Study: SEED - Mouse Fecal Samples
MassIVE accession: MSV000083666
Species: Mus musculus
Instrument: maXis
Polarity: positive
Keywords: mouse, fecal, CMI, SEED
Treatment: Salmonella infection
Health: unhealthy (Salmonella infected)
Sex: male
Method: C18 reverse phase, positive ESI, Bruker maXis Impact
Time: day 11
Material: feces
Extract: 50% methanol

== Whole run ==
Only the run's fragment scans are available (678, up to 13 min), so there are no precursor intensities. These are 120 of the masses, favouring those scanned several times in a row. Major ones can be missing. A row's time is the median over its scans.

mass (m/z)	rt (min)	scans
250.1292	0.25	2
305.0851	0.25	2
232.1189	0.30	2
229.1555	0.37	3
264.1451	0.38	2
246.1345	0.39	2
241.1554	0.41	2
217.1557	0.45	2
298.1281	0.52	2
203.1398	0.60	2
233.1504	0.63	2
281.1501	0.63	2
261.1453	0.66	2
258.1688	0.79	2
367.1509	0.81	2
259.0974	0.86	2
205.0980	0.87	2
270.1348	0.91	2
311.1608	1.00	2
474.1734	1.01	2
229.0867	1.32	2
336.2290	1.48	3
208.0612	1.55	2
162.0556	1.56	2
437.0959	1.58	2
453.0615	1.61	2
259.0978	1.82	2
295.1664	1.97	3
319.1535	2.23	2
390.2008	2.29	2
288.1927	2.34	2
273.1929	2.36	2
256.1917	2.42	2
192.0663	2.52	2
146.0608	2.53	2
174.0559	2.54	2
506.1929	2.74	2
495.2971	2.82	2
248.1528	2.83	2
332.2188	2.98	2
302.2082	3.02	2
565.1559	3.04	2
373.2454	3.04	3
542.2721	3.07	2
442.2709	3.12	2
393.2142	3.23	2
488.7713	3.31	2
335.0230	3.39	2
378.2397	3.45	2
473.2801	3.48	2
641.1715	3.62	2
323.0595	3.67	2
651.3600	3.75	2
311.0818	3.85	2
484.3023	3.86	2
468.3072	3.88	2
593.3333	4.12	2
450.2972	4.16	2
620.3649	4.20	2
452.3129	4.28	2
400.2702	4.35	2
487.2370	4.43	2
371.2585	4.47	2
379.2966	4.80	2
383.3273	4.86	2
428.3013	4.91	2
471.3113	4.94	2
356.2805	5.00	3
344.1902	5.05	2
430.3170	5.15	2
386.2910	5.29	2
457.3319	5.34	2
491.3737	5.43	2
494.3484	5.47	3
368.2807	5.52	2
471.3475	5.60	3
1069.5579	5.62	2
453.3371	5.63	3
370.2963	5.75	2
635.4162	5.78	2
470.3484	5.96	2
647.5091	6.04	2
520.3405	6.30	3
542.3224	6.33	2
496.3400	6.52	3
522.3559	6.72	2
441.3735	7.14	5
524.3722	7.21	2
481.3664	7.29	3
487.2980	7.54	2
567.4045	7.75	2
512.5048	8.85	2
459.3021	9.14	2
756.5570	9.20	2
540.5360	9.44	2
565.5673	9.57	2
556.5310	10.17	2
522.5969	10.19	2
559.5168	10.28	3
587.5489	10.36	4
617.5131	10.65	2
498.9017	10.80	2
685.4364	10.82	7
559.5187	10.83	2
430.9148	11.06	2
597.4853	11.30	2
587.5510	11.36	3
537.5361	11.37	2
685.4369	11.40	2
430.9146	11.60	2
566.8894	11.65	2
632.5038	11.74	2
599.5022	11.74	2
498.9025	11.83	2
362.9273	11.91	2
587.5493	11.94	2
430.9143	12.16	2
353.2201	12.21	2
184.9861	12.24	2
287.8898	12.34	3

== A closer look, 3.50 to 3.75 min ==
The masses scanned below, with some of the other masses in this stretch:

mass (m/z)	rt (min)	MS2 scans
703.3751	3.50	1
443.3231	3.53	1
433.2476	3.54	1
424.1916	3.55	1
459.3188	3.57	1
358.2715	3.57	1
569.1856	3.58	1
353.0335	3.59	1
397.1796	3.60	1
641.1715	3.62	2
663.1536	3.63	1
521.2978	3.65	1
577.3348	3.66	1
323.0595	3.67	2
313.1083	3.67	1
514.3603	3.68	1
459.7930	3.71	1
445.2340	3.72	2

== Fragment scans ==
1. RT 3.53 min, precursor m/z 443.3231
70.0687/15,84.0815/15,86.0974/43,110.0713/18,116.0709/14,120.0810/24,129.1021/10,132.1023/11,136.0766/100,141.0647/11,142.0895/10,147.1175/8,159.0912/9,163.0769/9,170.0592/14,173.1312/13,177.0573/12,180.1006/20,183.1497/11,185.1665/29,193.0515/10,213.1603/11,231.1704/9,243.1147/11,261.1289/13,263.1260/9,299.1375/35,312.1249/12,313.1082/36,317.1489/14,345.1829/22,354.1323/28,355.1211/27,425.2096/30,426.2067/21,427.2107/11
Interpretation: Fragments with one fitting formula: 147.1175 C11H15+, 136.0766 C8H10NO+, 120.0810 C8H10N+, 116.0709 C5H10NO2+, 110.0713 C5H8N3+, 86.0974 C5H12N+, 84.0815 C5H10N+. Possible markers: 136.0766 (tyrosine immonium), 120.0810 (phenylalanine immonium), 110.0713 (histidine immonium).

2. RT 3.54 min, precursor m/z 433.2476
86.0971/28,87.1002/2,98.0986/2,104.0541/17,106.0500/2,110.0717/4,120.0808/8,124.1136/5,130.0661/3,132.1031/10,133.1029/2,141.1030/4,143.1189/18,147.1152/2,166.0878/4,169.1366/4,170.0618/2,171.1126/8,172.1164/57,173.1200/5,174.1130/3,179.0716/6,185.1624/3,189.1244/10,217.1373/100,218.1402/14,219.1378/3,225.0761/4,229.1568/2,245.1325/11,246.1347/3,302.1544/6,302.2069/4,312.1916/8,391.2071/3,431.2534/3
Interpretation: Likely formula C19H36N4O5S ([M+H]+, ion C19H37N4O5S+).
Assigned peaks:
- m/z 86.0971 C5H12N+
- m/z 104.0541 C4H10NS+
- m/z 120.0808 C8H10N+
- m/z 124.1136 C8H14N+
- m/z 132.1031 C6H14NO2+
- m/z 143.1189 C7H15N2O+
- m/z 166.0878 C9H12NO2+
- m/z 172.1164 C9H18NS+
- m/z 179.0716 C10H11O3+
- m/z 189.1244 C8H17N2O3+
- m/z 217.1373 C10H21N2OS+
- m/z 245.1325 C11H21N2O2S+
- m/z 302.1544 C13H24N3O3S+
- m/z 312.1916 C15H26N3O4+

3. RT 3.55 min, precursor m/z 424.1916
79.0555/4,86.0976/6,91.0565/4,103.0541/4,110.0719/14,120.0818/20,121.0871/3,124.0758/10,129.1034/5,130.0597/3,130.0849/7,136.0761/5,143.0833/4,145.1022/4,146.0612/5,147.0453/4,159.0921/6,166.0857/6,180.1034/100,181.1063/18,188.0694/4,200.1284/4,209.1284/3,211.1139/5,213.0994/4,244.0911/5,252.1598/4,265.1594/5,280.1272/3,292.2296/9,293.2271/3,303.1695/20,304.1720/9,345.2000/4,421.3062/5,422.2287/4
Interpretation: Fragments with one fitting formula: 159.0921 C10H11N2+, 129.1034 C6H13N2O+, 120.0818 C8H10N+, 86.0976 C5H12N+. Possible markers: 120.0818 (phenylalanine immonium).

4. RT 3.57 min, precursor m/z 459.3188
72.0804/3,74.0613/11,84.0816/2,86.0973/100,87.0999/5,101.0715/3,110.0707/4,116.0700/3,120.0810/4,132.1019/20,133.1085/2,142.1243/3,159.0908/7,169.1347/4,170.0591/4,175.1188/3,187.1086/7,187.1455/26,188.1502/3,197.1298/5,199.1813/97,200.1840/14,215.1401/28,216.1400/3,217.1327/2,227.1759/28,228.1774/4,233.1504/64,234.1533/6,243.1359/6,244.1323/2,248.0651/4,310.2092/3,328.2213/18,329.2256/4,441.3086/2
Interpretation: Likely formula C22H42N4O6 ([M+H]+, ion C22H43N4O6+).
Assigned peaks:
- m/z 74.0613 C3H8NO+
- m/z 86.0973 C5H12N+
- m/z 132.1019 C6H14NO2+
- m/z 187.1086 C8H15N2O3+
- m/z 187.1455 C9H19N2O2+
- m/z 197.1298 C10H17N2O2+
- m/z 199.1813 C11H23N2O+
- m/z 215.1401 C10H19N2O3+
- m/z 227.1759 C12H23N2O2+
- m/z 233.1504 C10H21N2O4+
- m/z 243.1359 C11H19N2O4+

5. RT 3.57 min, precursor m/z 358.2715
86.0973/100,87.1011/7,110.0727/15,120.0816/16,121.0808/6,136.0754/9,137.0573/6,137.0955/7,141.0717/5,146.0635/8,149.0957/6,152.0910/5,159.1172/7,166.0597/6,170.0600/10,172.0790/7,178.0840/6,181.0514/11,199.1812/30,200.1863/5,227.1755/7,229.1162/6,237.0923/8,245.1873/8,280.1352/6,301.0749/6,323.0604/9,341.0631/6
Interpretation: Likely formula C18H35N3O4 ([M+H]+, ion C18H36N3O4+).
Candidates for C18H35N3O4 [M+H]+, with the chance of each:
- Leu-leu-leu, CC(C)CC(N)C(=O)NC(CC(C)C)C(=O)NC(CC(C)C)C(=O)O: 13%
- Leu-Leu-Ile, CCC(C)C(NC(=O)C(CC(C)C)NC(=O)C(N)CC(C)C)C(=O)O: 4%
- Ile-Ile-Ile, CCC(C)C(N)C(=O)NC(C(=O)NC(C(=O)O)C(C)CC)C(C)CC: 3%
- other: 80%
Assigned peaks:
- m/z 86.0973 C5H12N+
- m/z 110.0727 C5H8N3+
- m/z 120.0816 C8H10N+
- m/z 137.0573 C3H9N2O4+
- m/z 159.1172 C12H15+
- m/z 170.0600 C11H8NO+
- m/z 178.0840 C5H12N3O4+
- m/z 181.0514 C9H9O4+
- m/z 199.1812 C11H23N2O+
- m/z 227.1755 C12H23N2O2+
- m/z 245.1873 C12H25N2O3+

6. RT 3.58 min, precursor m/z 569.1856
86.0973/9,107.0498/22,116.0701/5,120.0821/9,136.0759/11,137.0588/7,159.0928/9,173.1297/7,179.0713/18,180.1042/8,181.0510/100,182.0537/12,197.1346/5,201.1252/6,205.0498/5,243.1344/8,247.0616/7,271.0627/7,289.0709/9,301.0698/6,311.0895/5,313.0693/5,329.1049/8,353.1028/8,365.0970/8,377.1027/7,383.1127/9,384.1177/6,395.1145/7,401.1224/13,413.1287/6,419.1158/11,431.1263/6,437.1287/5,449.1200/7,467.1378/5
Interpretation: Tentative formulas, best first: C22H29N6O12+, score 0.08. Fragments with one fitting formula: 159.0928 C10H11N2+, 120.0821 C8H10N+, 107.0498 C7H7O+, 86.0973 C5H12N+.

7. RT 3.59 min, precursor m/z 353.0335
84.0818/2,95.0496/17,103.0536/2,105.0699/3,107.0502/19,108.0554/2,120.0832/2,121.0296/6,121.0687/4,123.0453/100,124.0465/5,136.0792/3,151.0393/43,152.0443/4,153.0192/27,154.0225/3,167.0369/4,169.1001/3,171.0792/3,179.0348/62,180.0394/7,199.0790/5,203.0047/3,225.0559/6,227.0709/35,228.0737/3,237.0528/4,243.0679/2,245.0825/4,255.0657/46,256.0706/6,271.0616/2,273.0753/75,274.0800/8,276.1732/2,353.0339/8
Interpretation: Likely formula C15H12O8S ([M+H]+, ion C15H13O8S+).
Assigned peaks:
- m/z 95.0496 C6H7O+
- m/z 107.0502 C7H7O+
- m/z 121.0296 C7H5O2+
- m/z 123.0453 C7H7O2+
- m/z 151.0393 C8H7O3+
- m/z 153.0192 C7H5O4+
- m/z 179.0348 C9H7O4+
- m/z 225.0559 C14H9O3+
- m/z 227.0709 C14H11O3+
- m/z 245.0825 C14H13O4+
- m/z 255.0657 C15H11O4+ (H2O4S lost)
- m/z 353.0339 precursor

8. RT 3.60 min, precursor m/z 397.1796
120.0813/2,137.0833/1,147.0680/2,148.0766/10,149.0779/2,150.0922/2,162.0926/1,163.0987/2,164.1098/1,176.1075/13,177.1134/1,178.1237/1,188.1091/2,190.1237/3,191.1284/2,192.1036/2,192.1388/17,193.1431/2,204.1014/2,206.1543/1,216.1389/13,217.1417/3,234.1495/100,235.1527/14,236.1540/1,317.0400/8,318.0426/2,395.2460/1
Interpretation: Ion formula probably C19H29N2O5S+.
Assigned peaks:
- m/z 148.0766 C9H10NO+
- m/z 176.1075 C11H14NO+
- m/z 192.1388 C12H18NO+
- m/z 216.1389 C14H18NO+
- m/z 234.1495 C14H20NO2+

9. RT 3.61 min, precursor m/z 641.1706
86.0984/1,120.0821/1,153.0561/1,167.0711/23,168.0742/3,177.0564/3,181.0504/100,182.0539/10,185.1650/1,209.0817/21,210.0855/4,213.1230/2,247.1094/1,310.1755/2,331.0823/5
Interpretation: Ion formula probably C28H33O17+.
Assigned peaks:
- m/z 167.0711 C9H11O3+
- m/z 181.0504 C9H9O4+
- m/z 209.0817 C11H13O4+
- m/z 331.0823 C17H15O7+

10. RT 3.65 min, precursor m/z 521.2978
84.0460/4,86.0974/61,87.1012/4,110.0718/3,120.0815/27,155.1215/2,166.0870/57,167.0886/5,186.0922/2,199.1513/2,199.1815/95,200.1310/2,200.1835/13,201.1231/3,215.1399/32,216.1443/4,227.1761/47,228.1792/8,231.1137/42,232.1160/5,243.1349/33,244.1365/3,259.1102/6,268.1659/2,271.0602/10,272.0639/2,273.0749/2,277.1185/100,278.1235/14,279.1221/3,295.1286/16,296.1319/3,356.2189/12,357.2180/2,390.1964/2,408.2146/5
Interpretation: Likely formula C26H40N4O7 ([M+H]+, ion C26H41N4O7+).
Candidates for C26H40N4O7 [M+H]+, with the chance of each:
- CCC(C)C(N)C(=O)NC(C(=O)NC(CCC(=O)O)C(=O)NC(Cc1ccccc1)C(=O)O)C(C)CC (in silico): 11%
- CCC(C)C(N)C(=O)NC(CC(C)C)C(=O)NC(CCC(=O)O)C(=O)NC(Cc1ccccc1)C(=O)O (in silico): 4%
- CCC(C)C(NC(=O)C(N)CC(C)C)C(=O)NC(CCC(=O)O)C(=O)NC(Cc1ccccc1)C(=O)O (in silico): 4%
- other: 81%
Assigned peaks:
- m/z 86.0974 C5H12N+
- m/z 120.0815 C8H10N+
- m/z 166.0870 C9H12NO2+
- m/z 199.1815 C11H23N2O+
- m/z 215.1399 C10H19N2O3+
- m/z 227.1761 C12H23N2O2+
- m/z 231.1137 C13H15N2O2+
- m/z 243.1349 C11H19N2O4+
- m/z 259.1102 C14H15N2O3+
- m/z 277.1185 C14H17N2O4+
- m/z 356.2189 C17H30N3O5+
- m/z 408.2146 C20H30N3O6+

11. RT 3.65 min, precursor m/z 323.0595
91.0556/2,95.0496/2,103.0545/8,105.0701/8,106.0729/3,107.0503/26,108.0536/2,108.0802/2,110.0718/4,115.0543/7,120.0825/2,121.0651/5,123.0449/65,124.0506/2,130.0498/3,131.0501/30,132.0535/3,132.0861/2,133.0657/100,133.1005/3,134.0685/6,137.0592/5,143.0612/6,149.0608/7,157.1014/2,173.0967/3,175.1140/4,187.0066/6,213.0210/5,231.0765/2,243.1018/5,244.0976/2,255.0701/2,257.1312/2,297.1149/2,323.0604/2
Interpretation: Likely formula C15H14O6S ([M+H]+, ion C15H15O6S+).
Candidates for C15H14O6S [M+H]+, with the chance of each:
- O=S(=O)(O)Oc1ccc(C2COc3cc(O)ccc3C2)cc1: 31%
- other: 69%
Assigned peaks:
- m/z 103.0545 C8H7+
- m/z 105.0701 C8H9+
- m/z 107.0503 C7H7O+
- m/z 115.0543 C9H7+
- m/z 121.0651 C8H9O+
- m/z 123.0449 C7H7O2+
- m/z 131.0501 C9H7O+
- m/z 133.0657 C9H9O+
- m/z 149.0608 C9H9O2+
- m/z 187.0066 C7H7O4S+
- m/z 243.1018 C15H15O3+ (SO3 lost)
- m/z 323.0604 precursor

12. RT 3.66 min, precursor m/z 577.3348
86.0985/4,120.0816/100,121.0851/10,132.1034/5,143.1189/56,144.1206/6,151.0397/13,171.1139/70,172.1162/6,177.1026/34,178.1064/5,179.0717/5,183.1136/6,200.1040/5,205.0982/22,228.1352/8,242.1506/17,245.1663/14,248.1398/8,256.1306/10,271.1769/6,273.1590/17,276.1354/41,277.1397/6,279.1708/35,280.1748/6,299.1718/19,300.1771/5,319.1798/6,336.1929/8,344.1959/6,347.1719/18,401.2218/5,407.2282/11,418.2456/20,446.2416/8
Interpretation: Likely formula C28H44N6O7 ([M+H]+, ion C28H45N6O7+).
Assigned peaks:
- m/z 120.0816 C8H10N+
- m/z 132.1034 C6H14NO2+
- m/z 143.1189 C7H15N2O+
- m/z 151.0397 C8H7O3+
- m/z 171.1139 C8H15N2O2+
- m/z 177.1026 C10H13N2O+
- m/z 179.0717 C10H11O3+
- m/z 183.1136 C9H15N2O2+
- m/z 200.1040 C8H14N3O3+
- m/z 205.0982 C11H13N2O2+
- m/z 228.1352 C10H18N3O3+
- m/z 242.1506 C11H20N3O3+
- m/z 245.1663 C15H21N2O+
- m/z 248.1398 C13H18N3O2+
- m/z 256.1306 C11H18N3O4+
- m/z 271.1769 C12H23N4O3+
- m/z 276.1354 C14H18N3O3+
- m/z 279.1708 C15H23N2O3+
- m/z 299.1718 C13H23N4O4+
- m/z 336.1929 C17H26N3O4+
- m/z 347.1719 C17H23N4O4+
- m/z 407.2282 C15H31N6O7+
- m/z 418.2456 C21H32N5O4+
- m/z 446.2416 C22H32N5O5+

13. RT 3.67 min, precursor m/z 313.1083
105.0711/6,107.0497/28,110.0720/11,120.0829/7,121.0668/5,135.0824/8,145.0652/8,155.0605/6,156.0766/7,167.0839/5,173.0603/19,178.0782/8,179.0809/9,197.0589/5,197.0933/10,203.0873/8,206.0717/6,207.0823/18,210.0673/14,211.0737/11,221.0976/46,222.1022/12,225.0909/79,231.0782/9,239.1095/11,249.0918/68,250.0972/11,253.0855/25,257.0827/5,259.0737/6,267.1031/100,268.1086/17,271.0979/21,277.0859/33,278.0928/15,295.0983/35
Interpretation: Likely formula C18H16O5 ([M+H]+, ion C18H17O5+).
Assigned peaks:
- m/z 105.0711 C8H9+
- m/z 107.0497 C7H7O+
- m/z 145.0652 C10H9O+
- m/z 173.0603 C11H9O2+
- m/z 203.0873 C16H11+
- m/z 207.0823 C15H11O+
- m/z 221.0976 C16H13O+ (C2H4O4 lost)
- m/z 225.0909 C15H13O2+ (C3H4O3 lost)
- m/z 249.0918 C17H13O2+ (CH2O2 + H2O lost)
- m/z 257.0827 C15H13O4+ (C3H4O lost)
- m/z 267.1031 C17H15O3+ (CH2O2 lost)
- m/z 271.0979 C16H15O4+ (C2H2O lost)
- m/z 277.0859 C18H13O3+ (2 H2O lost)
- m/z 295.0983 C18H15O4+ (H2O lost)

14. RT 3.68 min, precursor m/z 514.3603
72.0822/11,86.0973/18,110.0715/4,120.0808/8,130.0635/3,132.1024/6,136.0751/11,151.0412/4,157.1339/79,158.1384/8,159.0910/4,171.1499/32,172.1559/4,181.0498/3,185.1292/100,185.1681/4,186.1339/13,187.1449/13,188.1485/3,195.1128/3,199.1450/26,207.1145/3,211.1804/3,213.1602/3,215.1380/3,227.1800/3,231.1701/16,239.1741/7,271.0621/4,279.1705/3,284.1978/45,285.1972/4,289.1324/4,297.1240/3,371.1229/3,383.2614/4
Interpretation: Likely formula C25H47N5O6 ([M+H]+, ion C25H48N5O6+).
Assigned peaks:
- m/z 86.0973 C5H12N+
- m/z 110.0715 C5H8N3+
- m/z 120.0808 C8H10N+
- m/z 132.1024 C6H14NO2+
- m/z 136.0751 C6H8N4+•
- m/z 157.1339 C8H17N2O+
- m/z 171.1499 C9H19N2O+
- m/z 185.1292 C9H17N2O2+
- m/z 187.1449 C9H19N2O2+
- m/z 199.1450 C10H19N2O2+
- m/z 284.1978 C14H26N3O3+

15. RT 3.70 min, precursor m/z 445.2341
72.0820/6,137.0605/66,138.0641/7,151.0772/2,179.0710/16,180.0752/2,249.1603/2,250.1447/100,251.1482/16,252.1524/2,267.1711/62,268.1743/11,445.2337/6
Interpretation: [M+H]+ of C24H32N2O6; best candidate, uncertain: JBIR-94, COc1cc(CCC(=O)NCCCCNC(=O)CCc2ccc(O)c(OC)c2)ccc1O.
Candidates for C24H32N2O6 [M+H]+, with the chance of each:
- JBIR-94, COc1cc(CCC(=O)NCCCCNC(=O)CCc2ccc(O)c(OC)c2)ccc1O: 69%
- other: 31%
Assigned peaks:
- m/z 72.0820 C4H10N+
- m/z 137.0605 C8H9O2+
- m/z 179.0710 C10H11O3+
- m/z 250.1447 C14H20NO3+
- m/z 267.1711 C14H23N2O3+
- m/z 445.2337 precursor

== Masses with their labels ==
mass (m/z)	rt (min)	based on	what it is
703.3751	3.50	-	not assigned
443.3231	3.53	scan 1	not assigned
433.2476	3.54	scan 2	probably C19H36N4O5S [M+H]+
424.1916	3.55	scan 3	not assigned
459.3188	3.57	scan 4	probably C22H42N4O6 [M+H]+
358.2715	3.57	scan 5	probably C18H35N3O4 [M+H]+
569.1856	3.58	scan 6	not assigned
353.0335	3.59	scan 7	probably C15H12O8S [M+H]+
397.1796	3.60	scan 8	tentatively C19H29N2O5S+
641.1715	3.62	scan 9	tentatively C28H33O17+
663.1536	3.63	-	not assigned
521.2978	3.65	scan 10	probably C26H40N4O7 [M+H]+
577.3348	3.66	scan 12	probably C28H44N6O7 [M+H]+
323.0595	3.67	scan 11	probably C15H14O6S [M+H]+
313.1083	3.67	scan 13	probably C18H16O5 [M+H]+
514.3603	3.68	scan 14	probably C25H47N5O6 [M+H]+
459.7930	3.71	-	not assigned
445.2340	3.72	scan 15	tentatively JBIR-94, C24H32N2O6 [M+H]+